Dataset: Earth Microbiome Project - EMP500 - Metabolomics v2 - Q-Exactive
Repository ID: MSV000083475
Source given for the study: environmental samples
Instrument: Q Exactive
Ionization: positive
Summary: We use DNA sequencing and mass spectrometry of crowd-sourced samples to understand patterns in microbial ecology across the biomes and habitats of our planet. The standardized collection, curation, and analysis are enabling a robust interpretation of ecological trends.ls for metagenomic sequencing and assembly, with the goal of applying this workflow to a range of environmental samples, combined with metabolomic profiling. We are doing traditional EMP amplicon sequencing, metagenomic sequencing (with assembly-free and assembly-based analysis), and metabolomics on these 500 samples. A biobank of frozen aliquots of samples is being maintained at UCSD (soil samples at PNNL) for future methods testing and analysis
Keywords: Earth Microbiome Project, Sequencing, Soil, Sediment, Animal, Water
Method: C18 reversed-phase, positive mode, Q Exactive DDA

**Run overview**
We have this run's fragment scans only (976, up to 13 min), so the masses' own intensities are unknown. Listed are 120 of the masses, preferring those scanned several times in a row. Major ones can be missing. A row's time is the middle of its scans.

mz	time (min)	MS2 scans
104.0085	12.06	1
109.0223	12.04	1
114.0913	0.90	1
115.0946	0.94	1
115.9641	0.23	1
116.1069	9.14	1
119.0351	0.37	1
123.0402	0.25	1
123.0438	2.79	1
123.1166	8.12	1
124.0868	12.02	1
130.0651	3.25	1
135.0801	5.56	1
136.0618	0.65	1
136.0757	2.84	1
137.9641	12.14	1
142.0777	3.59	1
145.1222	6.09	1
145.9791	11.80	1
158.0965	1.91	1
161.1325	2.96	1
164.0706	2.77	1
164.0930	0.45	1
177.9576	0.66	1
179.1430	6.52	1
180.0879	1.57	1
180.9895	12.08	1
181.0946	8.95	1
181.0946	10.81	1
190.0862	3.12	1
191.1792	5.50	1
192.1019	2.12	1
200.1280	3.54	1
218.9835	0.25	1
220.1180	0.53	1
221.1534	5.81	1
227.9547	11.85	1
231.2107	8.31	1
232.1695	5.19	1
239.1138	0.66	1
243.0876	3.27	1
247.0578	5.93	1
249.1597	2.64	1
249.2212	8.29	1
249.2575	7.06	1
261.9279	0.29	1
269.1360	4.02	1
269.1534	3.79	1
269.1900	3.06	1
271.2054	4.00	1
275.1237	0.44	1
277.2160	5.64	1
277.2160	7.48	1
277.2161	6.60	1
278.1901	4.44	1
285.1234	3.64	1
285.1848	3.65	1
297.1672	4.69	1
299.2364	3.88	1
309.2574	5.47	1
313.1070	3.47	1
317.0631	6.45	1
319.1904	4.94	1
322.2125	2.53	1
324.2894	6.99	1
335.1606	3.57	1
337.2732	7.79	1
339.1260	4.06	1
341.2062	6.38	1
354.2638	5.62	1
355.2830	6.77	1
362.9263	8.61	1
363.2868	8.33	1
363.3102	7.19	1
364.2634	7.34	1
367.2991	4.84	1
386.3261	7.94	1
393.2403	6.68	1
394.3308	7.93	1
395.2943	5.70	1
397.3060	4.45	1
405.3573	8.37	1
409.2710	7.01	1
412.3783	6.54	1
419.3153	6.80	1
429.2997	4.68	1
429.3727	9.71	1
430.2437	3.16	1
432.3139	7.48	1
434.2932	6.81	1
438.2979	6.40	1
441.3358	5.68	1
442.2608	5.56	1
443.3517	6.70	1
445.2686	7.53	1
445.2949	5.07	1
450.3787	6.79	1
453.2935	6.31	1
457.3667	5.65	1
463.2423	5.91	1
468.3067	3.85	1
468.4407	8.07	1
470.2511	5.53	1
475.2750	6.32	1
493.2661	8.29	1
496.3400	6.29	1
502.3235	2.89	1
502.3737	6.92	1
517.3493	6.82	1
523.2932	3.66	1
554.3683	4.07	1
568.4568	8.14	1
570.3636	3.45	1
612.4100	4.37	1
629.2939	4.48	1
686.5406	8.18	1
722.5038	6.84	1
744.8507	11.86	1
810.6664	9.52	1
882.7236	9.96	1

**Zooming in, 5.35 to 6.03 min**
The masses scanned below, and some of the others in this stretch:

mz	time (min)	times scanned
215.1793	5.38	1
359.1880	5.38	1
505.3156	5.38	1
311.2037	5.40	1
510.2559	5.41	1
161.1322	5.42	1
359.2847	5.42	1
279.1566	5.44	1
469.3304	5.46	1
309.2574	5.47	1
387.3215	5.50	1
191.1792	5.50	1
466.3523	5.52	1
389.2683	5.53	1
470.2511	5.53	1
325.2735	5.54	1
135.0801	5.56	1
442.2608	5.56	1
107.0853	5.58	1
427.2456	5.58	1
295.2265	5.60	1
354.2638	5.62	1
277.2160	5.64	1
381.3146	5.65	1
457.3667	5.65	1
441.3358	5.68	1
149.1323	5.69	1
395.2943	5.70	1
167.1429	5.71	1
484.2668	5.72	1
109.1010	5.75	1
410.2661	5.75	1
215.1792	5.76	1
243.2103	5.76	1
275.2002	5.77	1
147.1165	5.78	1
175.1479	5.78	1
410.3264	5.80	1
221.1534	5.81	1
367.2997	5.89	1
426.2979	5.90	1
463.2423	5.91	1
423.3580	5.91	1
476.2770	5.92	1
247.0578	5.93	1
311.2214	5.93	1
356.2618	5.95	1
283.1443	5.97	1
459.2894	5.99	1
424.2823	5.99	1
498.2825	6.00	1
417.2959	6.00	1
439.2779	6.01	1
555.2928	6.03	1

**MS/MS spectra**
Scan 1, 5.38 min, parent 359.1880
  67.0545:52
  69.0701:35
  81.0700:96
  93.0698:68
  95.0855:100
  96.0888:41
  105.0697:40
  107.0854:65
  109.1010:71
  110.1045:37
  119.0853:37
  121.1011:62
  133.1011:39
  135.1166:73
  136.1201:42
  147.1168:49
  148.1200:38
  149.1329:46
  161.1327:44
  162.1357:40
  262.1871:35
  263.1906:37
By mass alone: 161.1327 C12H17+, 147.1168 C11H15+, 135.1166 C10H15+, 133.1011 C10H13+, 121.1011 C9H13+, 119.0853 C9H11+, 109.1010 C8H13+, 107.0854 C8H11+, 105.0697 C8H9+, 95.0855 C7H11+, 93.0698 C7H9+, 81.0700 C6H9+, 69.0701 C5H9+, 67.0545 C5H7+. Candidate ion formulas, none certain: C21H28ClN2O+ 0.08.

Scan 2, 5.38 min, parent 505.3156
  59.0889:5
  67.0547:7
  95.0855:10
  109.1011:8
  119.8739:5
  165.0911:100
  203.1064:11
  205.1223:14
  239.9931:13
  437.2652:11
Composition C29H45O7+; not identified further.
Peak assignments: 67.0547 C5H7+; 95.0855 C7H11+; 109.1011 C8H13+; 165.0911 C10H13O2+; 203.1064 C13H15O2+; 205.1223 C13H17O2+

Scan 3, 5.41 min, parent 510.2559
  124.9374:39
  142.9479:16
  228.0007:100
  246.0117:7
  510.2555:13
Candidate ion formulas, none certain: C23H46NO5P2S+ 0.15.

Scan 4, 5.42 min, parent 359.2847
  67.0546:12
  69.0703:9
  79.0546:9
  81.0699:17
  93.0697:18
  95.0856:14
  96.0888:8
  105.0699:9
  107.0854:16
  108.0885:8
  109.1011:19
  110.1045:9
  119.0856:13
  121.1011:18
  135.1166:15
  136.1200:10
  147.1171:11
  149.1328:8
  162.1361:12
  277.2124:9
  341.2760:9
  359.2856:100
By mass alone: 149.1328 C11H17+, 147.1171 C11H15+, 135.1166 C10H15+, 121.1011 C9H13+, 119.0856 C9H11+, 109.1011 C8H13+, 107.0854 C8H11+, 105.0699 C8H9+, 95.0856 C7H11+, 93.0697 C7H9+, 81.0699 C6H9+, 79.0546 C6H7+, 69.0703 C5H9+, 67.0546 C5H7+.

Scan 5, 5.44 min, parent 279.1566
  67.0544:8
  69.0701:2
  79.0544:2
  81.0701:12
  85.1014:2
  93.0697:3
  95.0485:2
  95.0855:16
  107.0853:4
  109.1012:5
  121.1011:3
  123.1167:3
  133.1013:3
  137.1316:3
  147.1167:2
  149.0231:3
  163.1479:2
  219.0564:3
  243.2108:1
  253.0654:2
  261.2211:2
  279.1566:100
Composition C14H24NaO4+; not identified further. This ion alone may not settle the call.
Peak assignments: 67.0544 C5H7+; 69.0701 C5H9+; 79.0544 C6H7+; 81.0701 C6H9+; 85.1014 C6H13+; 93.0697 C7H9+; 95.0485 C6H7O+; 95.0855 C7H11+; 107.0853 C8H11+; 109.1012 C8H13+; 121.1011 C9H13+; 123.1167 C9H15+; 133.1013 C10H13+; 137.1316 C10H17+; 147.1167 C11H15+; 163.1479 C12H19+; 279.1566 C14H24NaO4+ (precursor)

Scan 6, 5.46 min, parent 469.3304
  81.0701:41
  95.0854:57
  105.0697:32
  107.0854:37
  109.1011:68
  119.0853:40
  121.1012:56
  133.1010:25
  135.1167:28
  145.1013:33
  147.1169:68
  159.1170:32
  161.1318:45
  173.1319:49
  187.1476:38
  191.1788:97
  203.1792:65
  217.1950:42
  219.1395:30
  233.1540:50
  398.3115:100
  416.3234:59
Composition C30H45O4+; not identified further. Likely class: Prenol lipids.
Peak assignments: 81.0701 C6H9+; 95.0854 C7H11+; 105.0697 C8H9+; 107.0854 C8H11+; 109.1011 C8H13+; 119.0853 C9H11+; 121.1012 C9H13+; 133.1010 C10H13+; 135.1167 C10H15+; 145.1013 C11H13+; 147.1169 C11H15+; 159.1170 C12H15+; 161.1318 C12H17+; 173.1319 C13H17+; 187.1476 C14H19+; 191.1788 C14H23+; 203.1792 C15H23+; 217.1950 C16H25+; 233.1540 C15H21O2+

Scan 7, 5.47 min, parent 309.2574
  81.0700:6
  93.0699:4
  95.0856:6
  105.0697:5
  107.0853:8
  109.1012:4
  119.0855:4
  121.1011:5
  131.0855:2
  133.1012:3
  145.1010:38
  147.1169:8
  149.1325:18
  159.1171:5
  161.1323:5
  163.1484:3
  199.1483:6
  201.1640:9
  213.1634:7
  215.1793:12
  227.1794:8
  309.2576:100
Ion formula probably C23H33+. The call may need more than this one scan.
Peak assignments: 81.0700 C6H9+; 93.0699 C7H9+; 95.0856 C7H11+; 105.0697 C8H9+; 107.0853 C8H11+; 109.1012 C8H13+; 119.0855 C9H11+; 121.1011 C9H13+; 131.0855 C10H11+; 133.1012 C10H13+; 145.1010 C11H13+; 147.1169 C11H15+; 149.1325 C11H17+; 159.1171 C12H15+; 161.1323 C12H17+; 163.1484 C12H19+; 199.1483 C15H19+; 201.1640 C15H21+; 213.1634 C16H21+; 215.1793 C16H23+; 227.1794 C17H23+; 309.2576 C23H33+ (precursor)

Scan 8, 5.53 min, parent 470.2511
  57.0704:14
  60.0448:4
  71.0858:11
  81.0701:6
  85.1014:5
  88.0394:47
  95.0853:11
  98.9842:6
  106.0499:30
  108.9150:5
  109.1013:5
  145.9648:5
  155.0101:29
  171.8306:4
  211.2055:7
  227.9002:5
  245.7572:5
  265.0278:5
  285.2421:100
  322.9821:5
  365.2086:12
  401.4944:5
Tentatively the lipid LPS 14:0 (C20H40NO9P, [M+H]+).
Peak assignments: 57.0704 C4H9+; 60.0448 C2H6NO+; 71.0858 C5H11+; 81.0701 C6H9+; 85.1014 C6H13+; 88.0394 C3H6NO2+; 95.0853 C7H11+; 98.9842 H4O4P+; 106.0499 C3H8NO3+; 109.1013 C8H13+; 155.0101 C3H8O5P+; 211.2055 C14H27O+; 285.2421 C17H33O3+; 365.2086 C17H34O6P+

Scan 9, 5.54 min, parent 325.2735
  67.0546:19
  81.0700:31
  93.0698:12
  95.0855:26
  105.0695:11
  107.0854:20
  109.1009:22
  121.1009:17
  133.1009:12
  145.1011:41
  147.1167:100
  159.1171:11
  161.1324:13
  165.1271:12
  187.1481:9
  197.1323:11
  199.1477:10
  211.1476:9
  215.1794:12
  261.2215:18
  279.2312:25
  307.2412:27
Composition C20H37O3+; not identified further. A better scan would help confirm this.
Peak assignments: 67.0546 C5H7+; 81.0700 C6H9+; 93.0698 C7H9+; 95.0855 C7H11+; 105.0695 C8H9+; 107.0854 C8H11+; 109.1009 C8H13+; 121.1009 C9H13+; 133.1009 C10H13+; 145.1011 C11H13+; 147.1167 C11H15+; 159.1171 C12H15+; 161.1324 C12H17+; 165.1271 C11H17O+; 261.2215 C18H29O+; 279.2312 C18H31O2+

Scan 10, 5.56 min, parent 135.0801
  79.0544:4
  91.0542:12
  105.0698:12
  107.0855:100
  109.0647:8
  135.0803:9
Ion C9H11O+, likely [M+H]+ of C9H10O; structure open.
Chance of each structure for C9H10O [M+H]+: 15% 3,4-Dimethylbenzaldehyde, Cc1ccc(C=O)cc1C; 7% 2,4-Dimethylbenzaldehyde, Cc1ccc(C=O)c(C)c1; 4% 3,5-Dimethylbenzaldehyde, Cc1cc(C)cc(C=O)c1; 74% something else
Peak assignments: 79.0544 C6H7+; 91.0542 C7H7+; 105.0698 C8H9+; 107.0855 C8H11+; 109.0647 C7H9O+; 135.0803 C9H11O+ (precursor)

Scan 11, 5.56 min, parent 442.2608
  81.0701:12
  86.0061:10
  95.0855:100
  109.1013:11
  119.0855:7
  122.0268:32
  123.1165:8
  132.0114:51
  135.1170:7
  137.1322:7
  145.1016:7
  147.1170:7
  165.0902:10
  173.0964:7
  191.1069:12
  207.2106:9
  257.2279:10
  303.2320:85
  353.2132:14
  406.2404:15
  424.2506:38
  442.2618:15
Ion C23H40NO5S+, likely [M+H]+ of C23H39NO5S; structure open.
Peak assignments: 81.0701 C6H9+; 86.0061 C3H4NS+; 95.0855 C7H11+; 109.1013 C8H13+; 119.0855 C9H11+; 122.0268 C3H8NO2S+; 123.1165 C9H15+; 132.0114 C4H6NO2S+; 135.1170 C10H15+; 137.1322 C10H17+; 145.1016 C11H13+; 147.1170 C11H15+; 165.0902 C10H13O2+; 173.0964 C12H13O+; 191.1069 C12H15O2+; 207.2106 C15H27+; 303.2320 C20H31O2+; 406.2404 C23H36NO3S+; 424.2506 C23H38NO4S+; 442.2618 C23H40NO5S+ (precursor)

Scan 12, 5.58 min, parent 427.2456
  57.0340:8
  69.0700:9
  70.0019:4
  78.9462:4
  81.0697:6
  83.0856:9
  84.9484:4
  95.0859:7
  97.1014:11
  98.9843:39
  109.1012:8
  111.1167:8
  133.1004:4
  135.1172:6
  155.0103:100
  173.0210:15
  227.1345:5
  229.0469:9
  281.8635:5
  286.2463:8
By mass alone: 135.1172 C10H15+, 111.1167 C8H15+, 109.1012 C8H13+, 97.1014 C7H13+, 95.0859 C7H11+, 83.0856 C6H11+, 81.0697 C6H9+, 69.0700 C5H9+, 57.0340 C3H5O+. Candidate ion formulas, none certain: C24H36NaO5+ 0.47; C19H40O8P+ 0.10.

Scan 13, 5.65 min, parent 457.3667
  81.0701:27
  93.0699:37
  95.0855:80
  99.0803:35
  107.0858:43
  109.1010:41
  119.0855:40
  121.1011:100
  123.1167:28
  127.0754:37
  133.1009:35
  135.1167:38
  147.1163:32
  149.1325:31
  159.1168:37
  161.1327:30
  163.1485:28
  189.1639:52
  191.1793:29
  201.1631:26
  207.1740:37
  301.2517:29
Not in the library, but it fragments like 22-Hydoxy-2-hopen-1-one (CC(C)(O)C1CCC2(C)C1CCC1(C)C2CCC2C3(C)C(=O)C=CC(C)(C)C3CCC21C) offset by +15.9949 = +O. So [M+H]+ of C30H48O3. The scaffold is a hypothesis.
Peak assignments: 81.0701 C6H9+; 93.0699 C7H9+; 95.0855 C7H11+; 99.0803 C6H11O+; 107.0858 C8H11+; 109.1010 C8H13+; 119.0855 C9H11+; 121.1011 C9H13+; 123.1167 C9H15+; 133.1009 C10H13+; 135.1167 C10H15+; 147.1163 C11H15+; 149.1325 C11H17+; 159.1168 C12H15+; 161.1327 C12H17+; 163.1485 C12H19+; 189.1639 C14H21+; 191.1793 C14H23+; 201.1631 C15H21+; 207.1740 C14H23O+

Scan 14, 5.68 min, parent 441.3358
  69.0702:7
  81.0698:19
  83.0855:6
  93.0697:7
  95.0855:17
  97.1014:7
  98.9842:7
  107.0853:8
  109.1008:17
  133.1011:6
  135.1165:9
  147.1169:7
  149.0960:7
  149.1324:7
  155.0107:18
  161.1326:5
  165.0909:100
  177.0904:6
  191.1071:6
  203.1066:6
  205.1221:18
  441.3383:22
[M+H]+ of C29H44O3; a weak lead is 13'-hydroxy-alpha-tocotrienol, CC(=CCCC(C)=CCCC(C)=CCCC1(C)CCc2c(C)c(O)c(C)c(C)c2O1)CO or something close to it.
Chance of each structure for C29H44O3 [M+H]+: 18% 13'-hydroxy-alpha-tocotrienol, CC(=CCCC(C)=CCCC(C)=CCCC1(C)CCc2c(C)c(O)c(C)c(C)c2O1)CO; 6% Vatiquinone, CC(C)=CCCC(C)=CCCC(C)=CCCC(C)(O)CCC1=C(C)C(=O)C(C)=C(C)C1=O; 76% something else
Peak assignments: 69.0702 C5H9+; 81.0698 C6H9+; 83.0855 C6H11+; 93.0697 C7H9+; 95.0855 C7H11+; 97.1014 C7H13+; 107.0853 C8H11+; 109.1008 C8H13+; 133.1011 C10H13+; 135.1165 C10H15+; 147.1169 C11H15+; 149.0960 C10H13O+; 149.1324 C11H17+; 161.1326 C12H17+; 165.0909 C10H13O2+; 177.0904 C11H13O2+; 191.1071 C12H15O2+; 203.1066 C13H15O2+; 205.1221 C13H17O2+; 441.3383 C29H45O3+ (precursor)

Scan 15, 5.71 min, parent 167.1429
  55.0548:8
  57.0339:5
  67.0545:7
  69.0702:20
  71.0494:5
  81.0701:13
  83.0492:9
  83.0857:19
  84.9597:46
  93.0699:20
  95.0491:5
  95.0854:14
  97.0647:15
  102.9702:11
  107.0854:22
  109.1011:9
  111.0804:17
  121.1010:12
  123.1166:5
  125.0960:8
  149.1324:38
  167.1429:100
Composition C11H19O+; not identified further.
Peak assignments: 55.0548 C4H7+; 57.0339 C3H5O+; 67.0545 C5H7+; 69.0702 C5H9+; 71.0494 C4H7O+; 81.0701 C6H9+; 83.0492 C5H7O+; 83.0857 C6H11+; 93.0699 C7H9+; 95.0491 C6H7O+; 95.0854 C7H11+; 97.0647 C6H9O+; 107.0854 C8H11+; 109.1011 C8H13+; 111.0804 C7H11O+; 121.1010 C9H13+; 123.1166 C9H15+; 125.0960 C8H13O+; 149.1324 C11H17+; 167.1429 C11H19O+ (precursor)

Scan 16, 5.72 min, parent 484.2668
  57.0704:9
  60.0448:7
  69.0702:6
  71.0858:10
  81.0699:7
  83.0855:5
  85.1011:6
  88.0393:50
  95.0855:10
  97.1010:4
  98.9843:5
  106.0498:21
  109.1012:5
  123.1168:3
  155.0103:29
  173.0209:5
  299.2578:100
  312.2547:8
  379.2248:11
Tentatively the lipid LPS 15:0 (C21H42NO9P, [M+H]+).
Peak assignments: 57.0704 C4H9+; 60.0448 C2H6NO+; 69.0702 C5H9+; 71.0858 C5H11+; 81.0699 C6H9+; 83.0855 C6H11+; 85.1011 C6H13+; 88.0393 C3H6NO2+; 95.0855 C7H11+; 98.9843 H4O4P+; 106.0498 C3H8NO3+; 109.1012 C8H13+; 155.0103 C3H8O5P+; 173.0209 C3H10O6P+; 299.2578 C18H35O3+; 379.2248 C18H36O6P+

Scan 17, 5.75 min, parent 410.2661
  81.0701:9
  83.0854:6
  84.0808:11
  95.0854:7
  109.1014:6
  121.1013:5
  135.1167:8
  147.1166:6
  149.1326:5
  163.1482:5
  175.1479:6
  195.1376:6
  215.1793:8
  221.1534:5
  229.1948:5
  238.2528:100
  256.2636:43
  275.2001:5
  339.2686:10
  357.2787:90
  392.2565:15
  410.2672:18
Ion C19H41NO6P+, likely [M+H]+ of C19H40NO6P; structure open.
Peak assignments: 81.0701 C6H9+; 83.0854 C6H11+; 84.0808 C5H10N+; 95.0854 C7H11+; 109.1014 C8H13+; 121.1013 C9H13+; 135.1167 C10H15+; 147.1166 C11H15+; 149.1326 C11H17+; 163.1482 C12H19+; 175.1479 C13H19+; 195.1376 C12H19O2+; 215.1793 C16H23+; 221.1534 C14H21O2+; 229.1948 C17H25+; 238.2528 C16H32N+; 256.2636 C16H34NO+; 275.2001 C18H27O2+; 392.2565 C19H39NO5P+; 410.2672 C19H41NO6P+ (precursor)

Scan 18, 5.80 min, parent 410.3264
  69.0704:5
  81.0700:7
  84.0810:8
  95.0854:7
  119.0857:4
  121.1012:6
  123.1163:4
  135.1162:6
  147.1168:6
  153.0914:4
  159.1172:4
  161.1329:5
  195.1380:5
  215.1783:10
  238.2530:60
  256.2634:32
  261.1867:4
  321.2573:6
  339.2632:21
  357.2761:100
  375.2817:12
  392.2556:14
Composition C24H44NO4+; not identified further.

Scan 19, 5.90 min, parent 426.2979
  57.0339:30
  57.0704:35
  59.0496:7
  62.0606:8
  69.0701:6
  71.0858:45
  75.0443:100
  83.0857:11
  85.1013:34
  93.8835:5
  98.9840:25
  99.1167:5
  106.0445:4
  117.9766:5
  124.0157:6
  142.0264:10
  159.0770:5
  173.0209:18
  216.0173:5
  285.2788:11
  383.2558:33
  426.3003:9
Composition C20H45NO6P+; not identified further. Likely class: Glycerophospholipids.
Peak assignments: 57.0339 C3H5O+; 57.0704 C4H9+; 59.0496 C3H7O+; 62.0606 C2H8NO+; 69.0701 C5H9+; 71.0858 C5H11+; 75.0443 C3H7O2+; 83.0857 C6H11+; 85.1013 C6H13+; 98.9840 H4O4P+; 99.1167 C7H15+; 124.0157 C2H7NO3P+; 142.0264 C2H9NO4P+; 173.0209 C3H10O6P+; 285.2788 C18H37O2+; 383.2558 C18H40O6P+; 426.3003 C20H45NO6P+ (precursor)

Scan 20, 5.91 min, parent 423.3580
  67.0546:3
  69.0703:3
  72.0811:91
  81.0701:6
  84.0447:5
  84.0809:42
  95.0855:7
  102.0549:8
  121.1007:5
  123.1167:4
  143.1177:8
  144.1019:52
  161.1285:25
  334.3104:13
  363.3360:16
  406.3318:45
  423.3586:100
Ion C25H47N2O3+, likely [M+H]+ of C25H46N2O3; structure open.
Peak assignments: 72.0811 C4H10N+; 81.0701 C6H9+; 84.0447 C4H6NO+; 84.0809 C5H10N+; 95.0855 C7H11+; 102.0549 C4H8NO2+; 121.1007 C9H13+; 143.1177 C7H15N2O+; 144.1019 C7H14NO2+; 161.1285 C7H17N2O2+; 334.3104 C22H40NO+; 363.3360 C23H43N2O+; 406.3318 C25H44NO3+; 423.3586 C25H47N2O3+ (precursor)

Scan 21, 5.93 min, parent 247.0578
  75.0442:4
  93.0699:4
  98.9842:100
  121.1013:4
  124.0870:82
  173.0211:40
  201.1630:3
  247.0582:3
Composition C6H16O8P+; not identified further. This ion alone may not settle the call.
Peak assignments: 98.9842 H4O4P+; 173.0211 C3H10O6P+; 247.0582 C6H16O8P+ (precursor)

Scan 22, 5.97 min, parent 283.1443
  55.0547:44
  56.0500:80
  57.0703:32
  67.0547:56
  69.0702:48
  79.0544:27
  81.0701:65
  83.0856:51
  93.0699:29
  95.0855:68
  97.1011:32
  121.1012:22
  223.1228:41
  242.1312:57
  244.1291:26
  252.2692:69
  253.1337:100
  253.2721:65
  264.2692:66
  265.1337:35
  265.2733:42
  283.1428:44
Ion formula probably C17H19N2O2+.
Peak assignments: 55.0547 C4H7+; 56.0500 C3H6N+; 57.0703 C4H9+; 67.0547 C5H7+; 69.0702 C5H9+; 79.0544 C6H7+; 81.0701 C6H9+; 83.0856 C6H11+; 93.0699 C7H9+; 95.0855 C7H11+; 97.1011 C7H13+; 121.1012 C9H13+; 223.1228 C15H15N2+; 253.1337 C16H17N2O+; 265.1337 C17H17N2O+; 283.1428 C17H19N2O2+ (precursor)

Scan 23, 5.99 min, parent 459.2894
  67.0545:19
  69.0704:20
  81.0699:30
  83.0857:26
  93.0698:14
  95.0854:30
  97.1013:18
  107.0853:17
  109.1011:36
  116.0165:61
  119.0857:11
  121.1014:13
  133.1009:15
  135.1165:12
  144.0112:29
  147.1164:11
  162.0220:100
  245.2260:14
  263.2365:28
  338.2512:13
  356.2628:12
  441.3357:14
Ion formula probably C23H43N2O5S+.
Chance of each structure for C23H42N2O5S [M+H]+: 6% CCCCCCCCCCCCC=CC(CCC(=O)O)SCC(N)C(=O)NCC(=O)O; 3% CCCCCCCCCCCCCC=CC(CC(=O)O)SCC(N)C(=O)NCC(=O)O (in silico); 91% something else
Peak assignments: 67.0545 C5H7+; 69.0704 C5H9+; 81.0699 C6H9+; 83.0857 C6H11+; 93.0698 C7H9+; 95.0854 C7H11+; 97.1013 C7H13+; 107.0853 C8H11+; 109.1011 C8H13+; 116.0165 C4H6NOS+; 119.0857 C9H11+; 121.1014 C9H13+; 133.1009 C10H13+; 135.1165 C10H15+; 144.0112 C5H6NO2S+; 147.1164 C11H15+; 162.0220 C5H8NO3S+; 245.2260 C18H29+; 263.2365 C18H31O+; 338.2512 C20H36NOS+; 356.2628 C20H38NO2S+

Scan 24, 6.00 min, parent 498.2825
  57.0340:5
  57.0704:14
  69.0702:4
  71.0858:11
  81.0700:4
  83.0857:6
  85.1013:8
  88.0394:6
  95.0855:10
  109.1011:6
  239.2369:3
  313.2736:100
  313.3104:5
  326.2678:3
Composition C22H45NO9P+; not identified further.
Peak assignments: 57.0340 C3H5O+; 57.0704 C4H9+; 69.0702 C5H9+; 71.0858 C5H11+; 81.0700 C6H9+; 83.0857 C6H11+; 85.1013 C6H13+; 88.0394 C3H6NO2+; 95.0855 C7H11+; 109.1011 C8H13+; 313.2736 C19H37O3+; 313.3104 C20H41O2+

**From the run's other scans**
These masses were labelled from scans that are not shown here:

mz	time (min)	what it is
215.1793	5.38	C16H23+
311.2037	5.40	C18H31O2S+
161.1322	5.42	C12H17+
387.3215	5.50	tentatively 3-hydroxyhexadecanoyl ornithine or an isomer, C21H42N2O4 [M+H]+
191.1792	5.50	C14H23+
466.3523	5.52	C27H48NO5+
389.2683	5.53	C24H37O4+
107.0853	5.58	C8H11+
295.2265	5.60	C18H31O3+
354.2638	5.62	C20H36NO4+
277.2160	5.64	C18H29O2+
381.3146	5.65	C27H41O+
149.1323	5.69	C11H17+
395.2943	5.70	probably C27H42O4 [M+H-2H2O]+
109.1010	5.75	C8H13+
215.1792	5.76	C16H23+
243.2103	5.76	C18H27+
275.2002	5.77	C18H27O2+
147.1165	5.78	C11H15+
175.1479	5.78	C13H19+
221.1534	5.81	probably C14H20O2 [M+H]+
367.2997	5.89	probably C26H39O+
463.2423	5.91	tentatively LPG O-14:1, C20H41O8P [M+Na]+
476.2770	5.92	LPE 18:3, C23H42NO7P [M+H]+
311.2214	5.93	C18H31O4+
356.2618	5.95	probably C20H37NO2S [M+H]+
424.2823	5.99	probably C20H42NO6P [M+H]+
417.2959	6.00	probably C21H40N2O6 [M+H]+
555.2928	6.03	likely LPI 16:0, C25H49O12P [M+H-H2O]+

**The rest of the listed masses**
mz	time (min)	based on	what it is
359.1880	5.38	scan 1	no label
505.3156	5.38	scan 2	C29H45O7+
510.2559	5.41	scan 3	no label
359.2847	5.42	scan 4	no label
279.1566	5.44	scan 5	probably C14H24NaO4+
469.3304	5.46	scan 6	C30H45O4+
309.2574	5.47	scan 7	tentatively C23H33+
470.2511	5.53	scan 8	tentatively LPS 14:0, C20H40NO9P [M+H]+
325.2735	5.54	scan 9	probably C20H37O3+
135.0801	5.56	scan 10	probably C9H10O [M+H]+
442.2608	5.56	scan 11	probably C23H39NO5S [M+H]+
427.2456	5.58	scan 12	no label
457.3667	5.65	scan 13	probably C30H48O3 [M+H]+
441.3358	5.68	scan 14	tentatively 13'-hydroxy-alpha-tocotrienol or an isomer, C29H44O3 [M+H]+
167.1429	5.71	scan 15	C11H19O+
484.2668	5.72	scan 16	tentatively LPS 15:0, C21H42NO9P [M+H]+
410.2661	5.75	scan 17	probably C19H40NO6P [M+H]+
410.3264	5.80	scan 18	probably C24H44NO4+
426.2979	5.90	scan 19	C20H45NO6P+
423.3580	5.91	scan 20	probably C25H46N2O3 [M+H]+
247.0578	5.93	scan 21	probably C6H16O8P+
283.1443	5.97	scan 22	tentatively C17H19N2O2+
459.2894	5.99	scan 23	tentatively C23H43N2O5S+
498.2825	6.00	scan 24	C22H45NO9P+
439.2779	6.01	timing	probably [M+Na]+ of the molecule that gives 417.2959 (C21H40N2O6)

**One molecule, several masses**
- At 6.00 min, 2 masses probably come from one molecule, C21H40N2O6: 417.2959 [M+H]+ and 439.2779 [M+Na]+.